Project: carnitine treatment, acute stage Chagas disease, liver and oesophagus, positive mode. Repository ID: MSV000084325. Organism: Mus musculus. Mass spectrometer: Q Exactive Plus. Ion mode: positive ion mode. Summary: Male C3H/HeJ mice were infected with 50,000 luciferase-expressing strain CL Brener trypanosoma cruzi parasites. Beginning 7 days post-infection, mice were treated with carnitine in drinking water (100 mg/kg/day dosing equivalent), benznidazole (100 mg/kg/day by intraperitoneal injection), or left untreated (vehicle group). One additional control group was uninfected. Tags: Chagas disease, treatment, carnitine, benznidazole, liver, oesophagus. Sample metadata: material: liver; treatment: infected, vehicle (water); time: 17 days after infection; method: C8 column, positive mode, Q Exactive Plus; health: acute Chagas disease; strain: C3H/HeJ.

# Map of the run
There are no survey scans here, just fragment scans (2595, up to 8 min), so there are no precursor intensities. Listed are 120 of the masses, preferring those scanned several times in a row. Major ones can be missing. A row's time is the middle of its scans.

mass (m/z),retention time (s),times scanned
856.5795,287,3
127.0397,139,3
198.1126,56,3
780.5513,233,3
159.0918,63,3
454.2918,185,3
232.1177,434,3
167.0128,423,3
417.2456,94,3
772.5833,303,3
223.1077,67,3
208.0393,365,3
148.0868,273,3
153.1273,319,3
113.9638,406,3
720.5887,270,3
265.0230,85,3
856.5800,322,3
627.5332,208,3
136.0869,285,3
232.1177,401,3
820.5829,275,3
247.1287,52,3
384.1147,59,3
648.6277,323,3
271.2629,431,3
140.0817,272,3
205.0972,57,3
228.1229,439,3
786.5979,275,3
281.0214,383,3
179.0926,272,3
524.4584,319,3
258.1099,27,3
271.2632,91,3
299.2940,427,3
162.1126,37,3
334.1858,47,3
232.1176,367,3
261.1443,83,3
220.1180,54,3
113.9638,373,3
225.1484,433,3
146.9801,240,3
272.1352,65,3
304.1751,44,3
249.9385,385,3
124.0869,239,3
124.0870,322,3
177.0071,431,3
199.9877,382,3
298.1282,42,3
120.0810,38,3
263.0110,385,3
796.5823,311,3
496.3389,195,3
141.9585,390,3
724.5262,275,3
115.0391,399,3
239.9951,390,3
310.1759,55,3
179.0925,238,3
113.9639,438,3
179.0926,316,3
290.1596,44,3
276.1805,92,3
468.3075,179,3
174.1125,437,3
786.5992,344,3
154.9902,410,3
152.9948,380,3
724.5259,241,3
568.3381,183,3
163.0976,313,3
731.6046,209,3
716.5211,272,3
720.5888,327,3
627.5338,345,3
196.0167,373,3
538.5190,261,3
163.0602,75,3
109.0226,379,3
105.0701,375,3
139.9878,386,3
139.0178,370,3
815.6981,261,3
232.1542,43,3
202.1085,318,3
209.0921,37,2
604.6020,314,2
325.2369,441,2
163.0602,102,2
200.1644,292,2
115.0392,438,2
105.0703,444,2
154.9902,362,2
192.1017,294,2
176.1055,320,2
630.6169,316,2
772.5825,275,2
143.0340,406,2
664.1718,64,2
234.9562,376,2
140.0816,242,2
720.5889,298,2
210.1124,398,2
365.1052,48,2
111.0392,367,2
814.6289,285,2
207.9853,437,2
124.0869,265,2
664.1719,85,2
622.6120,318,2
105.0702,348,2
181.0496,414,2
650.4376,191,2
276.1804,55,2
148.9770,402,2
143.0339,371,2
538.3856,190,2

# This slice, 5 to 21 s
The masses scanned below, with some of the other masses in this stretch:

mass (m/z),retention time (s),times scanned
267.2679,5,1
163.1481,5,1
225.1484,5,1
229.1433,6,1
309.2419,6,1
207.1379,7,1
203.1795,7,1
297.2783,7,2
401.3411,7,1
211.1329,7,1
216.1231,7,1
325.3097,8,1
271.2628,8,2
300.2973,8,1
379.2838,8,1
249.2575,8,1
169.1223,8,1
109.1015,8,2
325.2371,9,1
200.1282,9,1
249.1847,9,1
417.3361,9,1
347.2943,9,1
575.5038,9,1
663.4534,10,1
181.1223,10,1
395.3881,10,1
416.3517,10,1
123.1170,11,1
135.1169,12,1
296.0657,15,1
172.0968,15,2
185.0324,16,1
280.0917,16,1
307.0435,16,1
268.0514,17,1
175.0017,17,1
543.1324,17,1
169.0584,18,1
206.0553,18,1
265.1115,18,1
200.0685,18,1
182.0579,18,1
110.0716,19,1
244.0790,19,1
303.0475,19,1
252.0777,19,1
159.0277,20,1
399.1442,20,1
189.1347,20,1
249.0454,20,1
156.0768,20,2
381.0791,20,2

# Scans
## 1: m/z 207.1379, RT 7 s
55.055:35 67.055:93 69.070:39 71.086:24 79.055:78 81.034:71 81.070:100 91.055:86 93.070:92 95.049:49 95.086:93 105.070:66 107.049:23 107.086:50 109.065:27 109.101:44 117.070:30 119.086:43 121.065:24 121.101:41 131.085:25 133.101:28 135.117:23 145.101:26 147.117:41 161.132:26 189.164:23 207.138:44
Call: Formula only (level 4): ion C13H19O2+; adduct uncertain.
Peaks:
  207.138 precursor
  161.132 C12H17+ (loss of CH2O2)
  147.117 C11H15+ (loss of C2H4O2)
  145.101 C11H13+ (loss of C2H6O2)
  135.117 C10H15+ (loss of C3H4O2)
  133.101 C10H13+ (loss of C3H6O2)
  131.085 C10H11+ (loss of C3H8O2)
  121.101 C9H13+ (loss of C4H6O2)
  121.065 C8H9O+ (loss of C5H10O)
  119.086 C9H11+ (loss of C4H8O2)
  117.070 C9H9+ (loss of C4H10O2)
  109.101 C8H13+ (loss of C5H6O2)
  109.065 C7H9O+ (loss of C6H10O)
  107.086 C8H11+
  107.049 C7H7O+
  105.070 C8H9+
  95.086 C7H11+
  95.049 C6H7O+
  93.070 C7H9+
  91.055 C7H7+
  81.070 C6H9+
  81.034 C5H5O+
  79.055 C6H7+
  71.086 C5H11+
  69.070 C5H9+
  67.055 C5H7+
  55.055 C4H7+

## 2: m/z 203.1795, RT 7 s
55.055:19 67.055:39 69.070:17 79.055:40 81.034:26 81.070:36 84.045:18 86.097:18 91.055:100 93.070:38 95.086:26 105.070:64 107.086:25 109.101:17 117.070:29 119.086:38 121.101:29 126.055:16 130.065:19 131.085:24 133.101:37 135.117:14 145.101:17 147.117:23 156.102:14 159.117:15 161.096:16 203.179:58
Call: Level 4: C15H23+.
Peaks:
  203.179 precursor
  159.117 C12H15+ (loss of C3H8)
  147.117 C11H15+ (loss of C4H8)
  145.101 C11H13+ (loss of C4H10)
  135.117 C10H15+ (loss of C5H8)
  133.101 C10H13+ (loss of C5H10)
  131.085 C10H11+ (loss of C5H12)
  121.101 C9H13+ (loss of C6H10)
  119.086 C9H11+ (loss of C6H12)
  117.070 C9H9+ (loss of C6H14)
  109.101 C8H13+ (loss of C7H10)
  107.086 C8H11+ (loss of C7H12)
  105.070 C8H9+ (loss of C7H14)
  95.086 C7H11+
  93.070 C7H9+
  91.055 C7H7+
  81.070 C6H9+
  79.055 C6H7+
  69.070 C5H9+
  67.055 C5H7+
  55.055 C4H7+

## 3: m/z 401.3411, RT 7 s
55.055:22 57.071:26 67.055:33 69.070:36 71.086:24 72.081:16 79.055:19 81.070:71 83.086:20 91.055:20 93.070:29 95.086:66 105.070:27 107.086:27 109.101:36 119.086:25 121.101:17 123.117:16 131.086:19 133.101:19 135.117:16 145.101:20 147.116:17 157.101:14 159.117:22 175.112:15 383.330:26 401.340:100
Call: Ion formula C27H45O2+; adduct and structure open. Confidence 1.00. Class: Steroids and steroid derivatives.
Peaks:
  401.340 precursor
  383.330 C27H43O+ (loss of H2O)
  175.112 C12H15O+
  159.117 C12H15+
  157.101 C12H13+
  147.116 C11H15+
  145.101 C11H13+
  135.117 C10H15+
  133.101 C10H13+
  131.086 C10H11+
  123.117 C9H15+
  121.101 C9H13+
  119.086 C9H11+
  109.101 C8H13+
  107.086 C8H11+
  105.070 C8H9+
  95.086 C7H11+
  93.070 C7H9+
  91.055 C7H7+
  83.086 C6H11+
  81.070 C6H9+
  79.055 C6H7+
  71.086 C5H11+
  69.070 C5H9+
  67.055 C5H7+
  57.071 C4H9+
  55.055 C4H7+

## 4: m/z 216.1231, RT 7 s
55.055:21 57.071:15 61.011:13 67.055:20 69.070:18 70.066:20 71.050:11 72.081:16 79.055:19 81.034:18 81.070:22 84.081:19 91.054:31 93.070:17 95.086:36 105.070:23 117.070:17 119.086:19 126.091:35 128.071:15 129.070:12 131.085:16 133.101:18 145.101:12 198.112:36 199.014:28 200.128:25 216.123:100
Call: Ion formula C10H18NO4+; adduct and structure open. Confidence 1.00.
Peaks:
  216.123 precursor
  198.112 C10H16NO3+ (loss of H2O)
  128.071 C6H10NO2+ (loss of C4H8O2)
  126.091 C7H12NO+ (loss of C3H6O3)
  119.086 C9H11+
  117.070 C9H9+
  105.070 C8H9+
  95.086 C7H11+
  93.070 C7H9+
  91.054 C7H7+
  84.081 C5H10N+
  81.070 C6H9+
  81.034 C5H5O+
  79.055 C6H7+
  72.081 C4H10N+
  71.050 C4H7O+
  70.066 C4H8N+
  69.070 C5H9+
  67.055 C5H7+
  57.071 C4H9+
  55.055 C4H7+

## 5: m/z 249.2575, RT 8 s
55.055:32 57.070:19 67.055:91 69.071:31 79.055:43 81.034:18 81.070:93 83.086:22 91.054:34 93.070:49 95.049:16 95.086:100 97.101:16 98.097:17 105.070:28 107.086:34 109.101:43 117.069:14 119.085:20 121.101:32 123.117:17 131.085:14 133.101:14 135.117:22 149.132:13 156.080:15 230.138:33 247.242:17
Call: Ion formula C18H33+; adduct and structure open. Confidence 1.00.
Peaks:
  149.132 C11H17+
  135.117 C10H15+
  123.117 C9H15+
  121.101 C9H13+
  109.101 C8H13+
  107.086 C8H11+
  97.101 C7H13+
  95.086 C7H11+
  93.070 C7H9+
  83.086 C6H11+
  81.070 C6H9+
  79.055 C6H7+
  69.071 C5H9+
  67.055 C5H7+
  57.070 C4H9+
  55.055 C4H7+

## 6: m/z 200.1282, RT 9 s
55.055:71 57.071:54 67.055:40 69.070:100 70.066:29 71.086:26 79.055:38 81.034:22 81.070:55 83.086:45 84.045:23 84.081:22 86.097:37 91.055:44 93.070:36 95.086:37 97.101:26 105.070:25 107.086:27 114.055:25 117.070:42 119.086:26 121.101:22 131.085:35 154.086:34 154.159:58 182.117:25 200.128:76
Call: Ion formula C10H18NO3+; adduct and structure open. Confidence 0.91.
Peaks:
  200.128 precursor
  182.117 C10H16NO2+ (loss of H2O)
  154.086 C8H12NO2+ (loss of C2H6O)
  121.101 C9H13+ (loss of CH5NO3)
  119.086 C9H11+
  117.070 C9H9+
  107.086 C8H11+ (loss of C2H7NO3)
  105.070 C8H9+
  97.101 C7H13+
  95.086 C7H11+
  93.070 C7H9+
  91.055 C7H7+
  83.086 C6H11+
  81.070 C6H9+
  81.034 C5H5O+
  79.055 C6H7+
  71.086 C5H11+
  69.070 C5H9+
  67.055 C5H7+
  57.071 C4H9+
  55.055 C4H7+

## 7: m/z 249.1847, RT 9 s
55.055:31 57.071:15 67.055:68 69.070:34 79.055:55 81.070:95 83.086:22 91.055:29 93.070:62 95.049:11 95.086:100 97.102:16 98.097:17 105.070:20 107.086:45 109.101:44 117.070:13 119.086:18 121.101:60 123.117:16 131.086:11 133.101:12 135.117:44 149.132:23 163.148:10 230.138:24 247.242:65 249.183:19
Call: Ion formula C16H25O2+; adduct and structure open. Confidence 1.00.
Peaks:
  249.183 precursor
  163.148 C12H19+ (loss of C4H6O2)
  149.132 C11H17+
  135.117 C10H15+
  133.101 C10H13+
  131.086 C10H11+
  123.117 C9H15+
  121.101 C9H13+
  119.086 C9H11+
  117.070 C9H9+
  109.101 C8H13+
  107.086 C8H11+
  105.070 C8H9+
  97.102 C7H13+
  95.086 C7H11+
  95.049 C6H7O+
  93.070 C7H9+
  91.055 C7H7+
  83.086 C6H11+
  81.070 C6H9+
  79.055 C6H7+
  69.070 C5H9+
  67.055 C5H7+
  57.071 C4H9+
  55.055 C4H7+

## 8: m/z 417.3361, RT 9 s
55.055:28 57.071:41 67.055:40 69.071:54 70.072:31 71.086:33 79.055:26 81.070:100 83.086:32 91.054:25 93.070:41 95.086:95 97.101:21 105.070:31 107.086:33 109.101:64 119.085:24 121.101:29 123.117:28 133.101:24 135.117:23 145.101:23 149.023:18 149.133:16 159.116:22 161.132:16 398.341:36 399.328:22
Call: Ion formula C27H45O3+; adduct and structure open. Confidence 1.00.
Peaks:
  399.328 C27H43O2+ (loss of H2O)
  161.132 C12H17+
  149.133 C11H17+
  149.023 C8H5O3+
  145.101 C11H13+
  135.117 C10H15+
  133.101 C10H13+
  123.117 C9H15+
  121.101 C9H13+
  119.085 C9H11+
  109.101 C8H13+
  107.086 C8H11+
  105.070 C8H9+
  97.101 C7H13+
  95.086 C7H11+
  93.070 C7H9+
  91.054 C7H7+
  83.086 C6H11+
  81.070 C6H9+
  79.055 C6H7+
  71.086 C5H11+
  69.071 C5H9+
  67.055 C5H7+
  57.071 C4H9+
  55.055 C4H7+

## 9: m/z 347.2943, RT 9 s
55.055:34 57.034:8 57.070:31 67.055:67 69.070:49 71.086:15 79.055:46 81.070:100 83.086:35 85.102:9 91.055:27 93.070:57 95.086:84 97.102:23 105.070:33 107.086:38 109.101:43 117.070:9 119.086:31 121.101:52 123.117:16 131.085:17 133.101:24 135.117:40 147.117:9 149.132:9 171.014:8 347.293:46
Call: Ion formula C23H39O2+; adduct and structure open. Confidence 0.99.
Peaks:
  347.293 precursor
  149.132 C11H17+
  147.117 C11H15+
  135.117 C10H15+
  133.101 C10H13+
  131.085 C10H11+
  123.117 C9H15+
  121.101 C9H13+
  119.086 C9H11+
  117.070 C9H9+
  109.101 C8H13+
  107.086 C8H11+
  105.070 C8H9+
  97.102 C7H13+
  95.086 C7H11+
  93.070 C7H9+
  91.055 C7H7+
  85.102 C6H13+
  83.086 C6H11+
  81.070 C6H9+
  79.055 C6H7+
  71.086 C5H11+
  69.070 C5H9+
  67.055 C5H7+
  57.070 C4H9+
  57.034 C3H5O+
  55.055 C4H7+

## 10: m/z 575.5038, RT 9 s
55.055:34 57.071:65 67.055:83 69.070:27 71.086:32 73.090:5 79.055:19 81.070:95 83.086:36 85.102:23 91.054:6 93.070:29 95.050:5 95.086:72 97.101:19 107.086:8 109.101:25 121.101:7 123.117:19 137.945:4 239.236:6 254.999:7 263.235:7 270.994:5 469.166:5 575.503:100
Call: Ion C37H67O4+, likely [M+H-H2O]+ of C37H68O5; structure open. Confidence 0.93. Class: Glycerolipids.
Peaks:
  575.503 precursor
  239.236 C16H31O+
  123.117 C9H15+
  121.101 C9H13+
  109.101 C8H13+
  107.086 C8H11+
  97.101 C7H13+
  95.086 C7H11+
  95.050 C6H7O+
  93.070 C7H9+
  91.054 C7H7+
  85.102 C6H13+
  83.086 C6H11+
  81.070 C6H9+
  79.055 C6H7+
  71.086 C5H11+
  69.070 C5H9+
  67.055 C5H7+
  57.071 C4H9+
  55.055 C4H7+

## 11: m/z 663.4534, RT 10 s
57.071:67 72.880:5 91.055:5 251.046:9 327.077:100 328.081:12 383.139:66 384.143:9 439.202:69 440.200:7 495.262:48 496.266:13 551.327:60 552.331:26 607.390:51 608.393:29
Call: C42H63O4P, [M+H]+: Tris(2,4-di-tert-butylphenyl)phosphate or an isomer (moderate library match). CC(C)(C)c1ccc(OP(=O)(Oc2ccc(C(C)(C)C)cc2C(C)(C)C)Oc2ccc(C(C)(C)C)cc2C(C)(C)C)c(C(C)(C)C)c1. Class: Organic acids and derivatives / Organic phosphoric acids and derivatives.
Peaks:
  607.390 C38H56O4P+ (loss of C4H8)
  551.327 C34H48O4P+
  439.202 C26H32O4P+
  383.139 C22H24O4P+
  327.077 C18H16O4P+

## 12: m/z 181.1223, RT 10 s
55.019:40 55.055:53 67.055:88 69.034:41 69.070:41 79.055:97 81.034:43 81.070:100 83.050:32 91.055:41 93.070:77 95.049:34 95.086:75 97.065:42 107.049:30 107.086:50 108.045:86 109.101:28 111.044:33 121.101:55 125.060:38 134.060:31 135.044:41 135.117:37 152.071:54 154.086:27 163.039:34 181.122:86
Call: Ion formula C11H17O2+; adduct and structure open. Confidence 1.00.
Peaks:
  181.122 precursor
  135.117 C10H15+ (loss of CH2O2)
  125.060 C7H9O2+ (loss of C4H8)
  121.101 C9H13+ (loss of C2H4O2)
  111.044 C6H7O2+ (loss of C5H10)
  109.101 C8H13+ (loss of C3H4O2)
  107.086 C8H11+ (loss of C3H6O2)
  107.049 C7H7O+ (loss of C4H10O)
  97.065 C6H9O+ (loss of C5H8O)
  95.086 C7H11+ (loss of C4H6O2)
  95.049 C6H7O+ (loss of C5H10O)
  93.070 C7H9+ (loss of C4H8O2)
  91.055 C7H7+ (loss of C4H10O2)
  83.050 C5H7O+ (loss of C6H10O)
  81.070 C6H9+
  81.034 C5H5O+
  79.055 C6H7+
  69.070 C5H9+
  69.034 C4H5O+
  67.055 C5H7+
  55.055 C4H7+
  55.019 C3H3O+

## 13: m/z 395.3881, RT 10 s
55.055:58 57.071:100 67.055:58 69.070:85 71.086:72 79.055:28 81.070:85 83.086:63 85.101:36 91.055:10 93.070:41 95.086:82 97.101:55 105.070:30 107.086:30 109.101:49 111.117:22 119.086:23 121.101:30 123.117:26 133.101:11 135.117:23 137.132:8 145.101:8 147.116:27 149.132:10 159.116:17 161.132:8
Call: Ion formula C26H51O2+; adduct and structure open. Confidence 0.98.
Peaks:
  161.132 C12H17+
  149.132 C11H17+
  147.116 C11H15+
  137.132 C10H17+
  135.117 C10H15+
  133.101 C10H13+
  123.117 C9H15+
  121.101 C9H13+
  119.086 C9H11+
  111.117 C8H15+
  109.101 C8H13+
  107.086 C8H11+
  105.070 C8H9+
  97.101 C7H13+
  95.086 C7H11+
  93.070 C7H9+
  91.055 C7H7+
  85.101 C6H13+
  83.086 C6H11+
  81.070 C6H9+
  79.055 C6H7+
  71.086 C5H11+
  69.070 C5H9+
  67.055 C5H7+
  57.071 C4H9+
  55.055 C4H7+

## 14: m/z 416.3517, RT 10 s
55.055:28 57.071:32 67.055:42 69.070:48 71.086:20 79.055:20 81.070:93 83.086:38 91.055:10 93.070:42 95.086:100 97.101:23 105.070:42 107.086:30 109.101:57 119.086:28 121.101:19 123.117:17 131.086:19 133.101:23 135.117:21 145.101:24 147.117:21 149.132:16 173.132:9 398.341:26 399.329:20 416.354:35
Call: Ion formula C27H46NO2+; adduct and structure open. Confidence 1.00.
Peaks:
  416.354 precursor
  398.341 C27H44NO+ (loss of H2O)
  173.132 C13H17+
  149.132 C11H17+
  147.117 C11H15+
  145.101 C11H13+
  135.117 C10H15+
  133.101 C10H13+
  131.086 C10H11+
  123.117 C9H15+
  121.101 C9H13+
  119.086 C9H11+
  109.101 C8H13+
  107.086 C8H11+
  105.070 C8H9+
  97.101 C7H13+
  95.086 C7H11+
  93.070 C7H9+
  91.055 C7H7+
  83.086 C6H11+
  81.070 C6H9+
  79.055 C6H7+
  71.086 C5H11+
  69.070 C5H9+
  67.055 C5H7+
  57.071 C4H9+
  55.055 C4H7+

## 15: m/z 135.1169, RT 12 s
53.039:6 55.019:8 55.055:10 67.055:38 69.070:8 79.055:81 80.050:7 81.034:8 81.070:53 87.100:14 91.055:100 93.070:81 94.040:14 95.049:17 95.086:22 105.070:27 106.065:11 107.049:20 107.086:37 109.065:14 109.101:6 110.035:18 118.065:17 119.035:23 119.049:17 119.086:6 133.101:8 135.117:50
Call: Ion formula C10H15+; adduct and structure open. Confidence 1.00.
Peaks:
  135.117 precursor
  119.086 C9H11+ (loss of CH4)
  109.101 C8H13+ (loss of C2H2)
  107.086 C8H11+ (loss of C2H4)
  105.070 C8H9+ (loss of C2H6)
  95.086 C7H11+ (loss of C3H4)
  93.070 C7H9+ (loss of C3H6)
  91.055 C7H7+ (loss of C3H8)
  81.070 C6H9+ (loss of C4H6)
  79.055 C6H7+ (loss of C4H8)
  69.070 C5H9+ (loss of C5H6)
  67.055 C5H7+ (loss of C5H8)
  55.055 C4H7+ (loss of C6H8)
  53.039 C4H5+ (loss of C6H10)

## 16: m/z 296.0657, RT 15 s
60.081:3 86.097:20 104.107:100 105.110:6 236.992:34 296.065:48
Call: [M+K]+ of C8H20NO6P: Glycero-3-phosphocholine, C[N+](C)(C)CCOP(=O)([O-])OCC(O)CO. Confidence 0.95. Class: Glycerophospholipids.
Peaks:
  296.065 precursor
  236.992 C5H11KO6P+ from *CCOP(=O)([O-])OCC(O)CO
  104.107 C5H14NO+ choline
  86.097 C5H12N+
Chance of each structure for C8H20NO6P [M+K]+:
  Glycero-3-phosphocholine, C[N+](C)(C)CCOP(=O)([O-])OCC(O)CO, p=0.95
  other, p=0.05

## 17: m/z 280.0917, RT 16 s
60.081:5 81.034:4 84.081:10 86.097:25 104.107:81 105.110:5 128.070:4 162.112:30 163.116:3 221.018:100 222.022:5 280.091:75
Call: Elutes with scan 16, and together they fit one molecule, C8H20NO6P, as [M+K]+ there and [M+Na]+ here. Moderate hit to Glycero-3-phosphocholine, C[N+](C)(C)CCOP(=O)([O-])OCC(O)CO; C8H20NO6P as [M+Na]+. The formula is firmer than the structure. Belongs to Lipids and lipid-like molecules > Glycerophospholipids.
Peaks:
  280.091 precursor
  221.018 C5H11NaO6P+ (loss of C3H9N)
  104.107 C5H14NO+
  86.097 C5H12N+
  60.081 C3H10N+

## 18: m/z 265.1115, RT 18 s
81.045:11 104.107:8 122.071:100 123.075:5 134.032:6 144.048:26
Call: Ion formula C12H17N4OS+; adduct and structure open. Confidence 1.00. Class: Diazines.
Peaks:
  144.048 C6H10NOS+
  122.071 C6H8N3+
  81.045 C4H5N2+

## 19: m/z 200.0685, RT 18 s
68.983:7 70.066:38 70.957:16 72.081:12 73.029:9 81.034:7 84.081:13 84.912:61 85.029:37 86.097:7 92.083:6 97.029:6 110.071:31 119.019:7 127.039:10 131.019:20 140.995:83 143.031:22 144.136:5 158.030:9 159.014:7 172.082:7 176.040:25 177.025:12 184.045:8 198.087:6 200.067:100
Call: Best ion formula, uncertain: C7H15KNO3+. Another ion of the same compound would help confirm this.

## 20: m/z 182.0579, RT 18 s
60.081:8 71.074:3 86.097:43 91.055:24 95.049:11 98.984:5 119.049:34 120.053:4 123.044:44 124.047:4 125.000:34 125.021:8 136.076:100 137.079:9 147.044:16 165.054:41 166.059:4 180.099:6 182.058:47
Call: Low-mass fragments fit 91.055 C7H7+, 86.097 C5H12N+, 60.081 C3H10N+. Formula: undetermined. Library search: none.

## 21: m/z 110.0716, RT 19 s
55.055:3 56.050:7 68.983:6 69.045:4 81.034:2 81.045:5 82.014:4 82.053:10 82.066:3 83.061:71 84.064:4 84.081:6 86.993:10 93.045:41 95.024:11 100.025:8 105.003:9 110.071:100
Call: Ion formula C5H8N3+; adduct and structure open. May be an in-source fragment. Confidence 1.00.
Peaks:
  110.071 precursor
  93.045 C5H5N2+ (loss of NH3)
  83.061 C4H7N2+ (loss of HCN)
  81.045 C4H5N2+ (loss of CH3N)
  69.045 C3H5N2+ (loss of C2H3N)
  56.050 C3H6N+ (loss of C2H2N2)

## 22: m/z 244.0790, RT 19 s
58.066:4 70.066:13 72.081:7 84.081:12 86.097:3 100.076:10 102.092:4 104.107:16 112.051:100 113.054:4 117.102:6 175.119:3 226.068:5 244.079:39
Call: Ion C8H15NNaO6+, likely [M+Na]+ of C8H15NO6; structure open. Confidence 0.94. Class: Organooxygen compounds.
Peaks:
  244.079 precursor
  226.068 C8H13NNaO5+ (loss of H2O)
  104.107 C5H14NO+
  100.076 C5H10NO+
  84.081 C5H10N+
  72.081 C4H10N+
  70.066 C4H8N+
Chance of each structure for C8H15NO6 [M+Na]+:
  N-acetylglucosamine, CC(=O)NC1C(O)OC(CO)C(O)C1O, p=0.08
  N-Acetyl-D-Mannosamine, CC(=O)NC(C=O)C(O)C(O)C(O)CO, p=0.07
  other, p=0.85

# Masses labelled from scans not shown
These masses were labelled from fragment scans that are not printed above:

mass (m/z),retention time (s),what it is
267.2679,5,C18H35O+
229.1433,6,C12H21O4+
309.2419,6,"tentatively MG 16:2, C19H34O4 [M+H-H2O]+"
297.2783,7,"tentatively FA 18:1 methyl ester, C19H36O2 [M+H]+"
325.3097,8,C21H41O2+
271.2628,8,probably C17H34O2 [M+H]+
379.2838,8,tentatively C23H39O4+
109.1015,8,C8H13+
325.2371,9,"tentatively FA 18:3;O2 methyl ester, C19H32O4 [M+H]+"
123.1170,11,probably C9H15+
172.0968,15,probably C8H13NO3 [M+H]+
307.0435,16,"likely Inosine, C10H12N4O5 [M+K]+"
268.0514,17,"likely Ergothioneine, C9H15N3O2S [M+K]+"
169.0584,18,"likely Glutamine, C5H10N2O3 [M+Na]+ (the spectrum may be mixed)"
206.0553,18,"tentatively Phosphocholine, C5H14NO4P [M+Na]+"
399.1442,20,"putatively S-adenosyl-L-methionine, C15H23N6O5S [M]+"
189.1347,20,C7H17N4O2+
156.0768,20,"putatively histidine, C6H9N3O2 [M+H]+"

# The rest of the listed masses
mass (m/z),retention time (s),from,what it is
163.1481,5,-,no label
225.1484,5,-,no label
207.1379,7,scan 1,C13H19O2+
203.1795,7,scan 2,C15H23+
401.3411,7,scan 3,C27H45O2+
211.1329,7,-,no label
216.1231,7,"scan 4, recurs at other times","C10H18NO4+ (perhaps background, or a peak's tail)"
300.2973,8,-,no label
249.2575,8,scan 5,C18H33+
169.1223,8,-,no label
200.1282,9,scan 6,C10H18NO3+
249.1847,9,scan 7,C16H25O2+
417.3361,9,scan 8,C27H45O3+
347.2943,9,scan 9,C23H39O2+
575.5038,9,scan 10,probably C37H68O5 [M+H-H2O]+
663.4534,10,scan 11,"tentatively Tris(2,4-di-tert-butylphenyl)phosphate or an isomer, C42H63O4P [M+H]+, usually a lab contaminant"
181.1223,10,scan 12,C11H17O2+
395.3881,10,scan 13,C26H51O2+
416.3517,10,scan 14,C27H46NO2+
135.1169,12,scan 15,C10H15+
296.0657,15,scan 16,"Glycero-3-phosphocholine, C8H20NO6P [M+K]+"
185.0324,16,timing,probably [M+K]+ of the molecule that gives 169.0584 (likely Glutamine)
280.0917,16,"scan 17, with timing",probably [M+Na]+ of the molecule that gives 296.0657 (Glycero-3-phosphocholine)
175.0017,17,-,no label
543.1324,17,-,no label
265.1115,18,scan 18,C12H17N4OS+
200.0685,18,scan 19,tentatively C7H15KNO3+
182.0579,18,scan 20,no label
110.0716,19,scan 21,C5H8N3+
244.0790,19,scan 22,probably C8H15NO6 [M+Na]+
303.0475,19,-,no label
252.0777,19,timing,probably [M+Na]+ of the molecule that gives 268.0514 (likely Ergothioneine)
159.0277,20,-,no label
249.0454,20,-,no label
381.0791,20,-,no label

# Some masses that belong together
- At 15 s, 2 masses probably come from one molecule, Glycero-3-phosphocholine (C8H20NO6P): 296.0657 [M+K]+ and 280.0917 [M+Na]+.
- At 17 s, 2 masses probably come from one molecule, likely Ergothioneine (C9H15N3O2S): 268.0514 [M+K]+ and 252.0777 [M+Na]+.
- At 18 s, 2 masses probably come from one molecule, likely Glutamine (C5H10N2O3): 169.0584 [M+Na]+ and 185.0324 [M+K]+.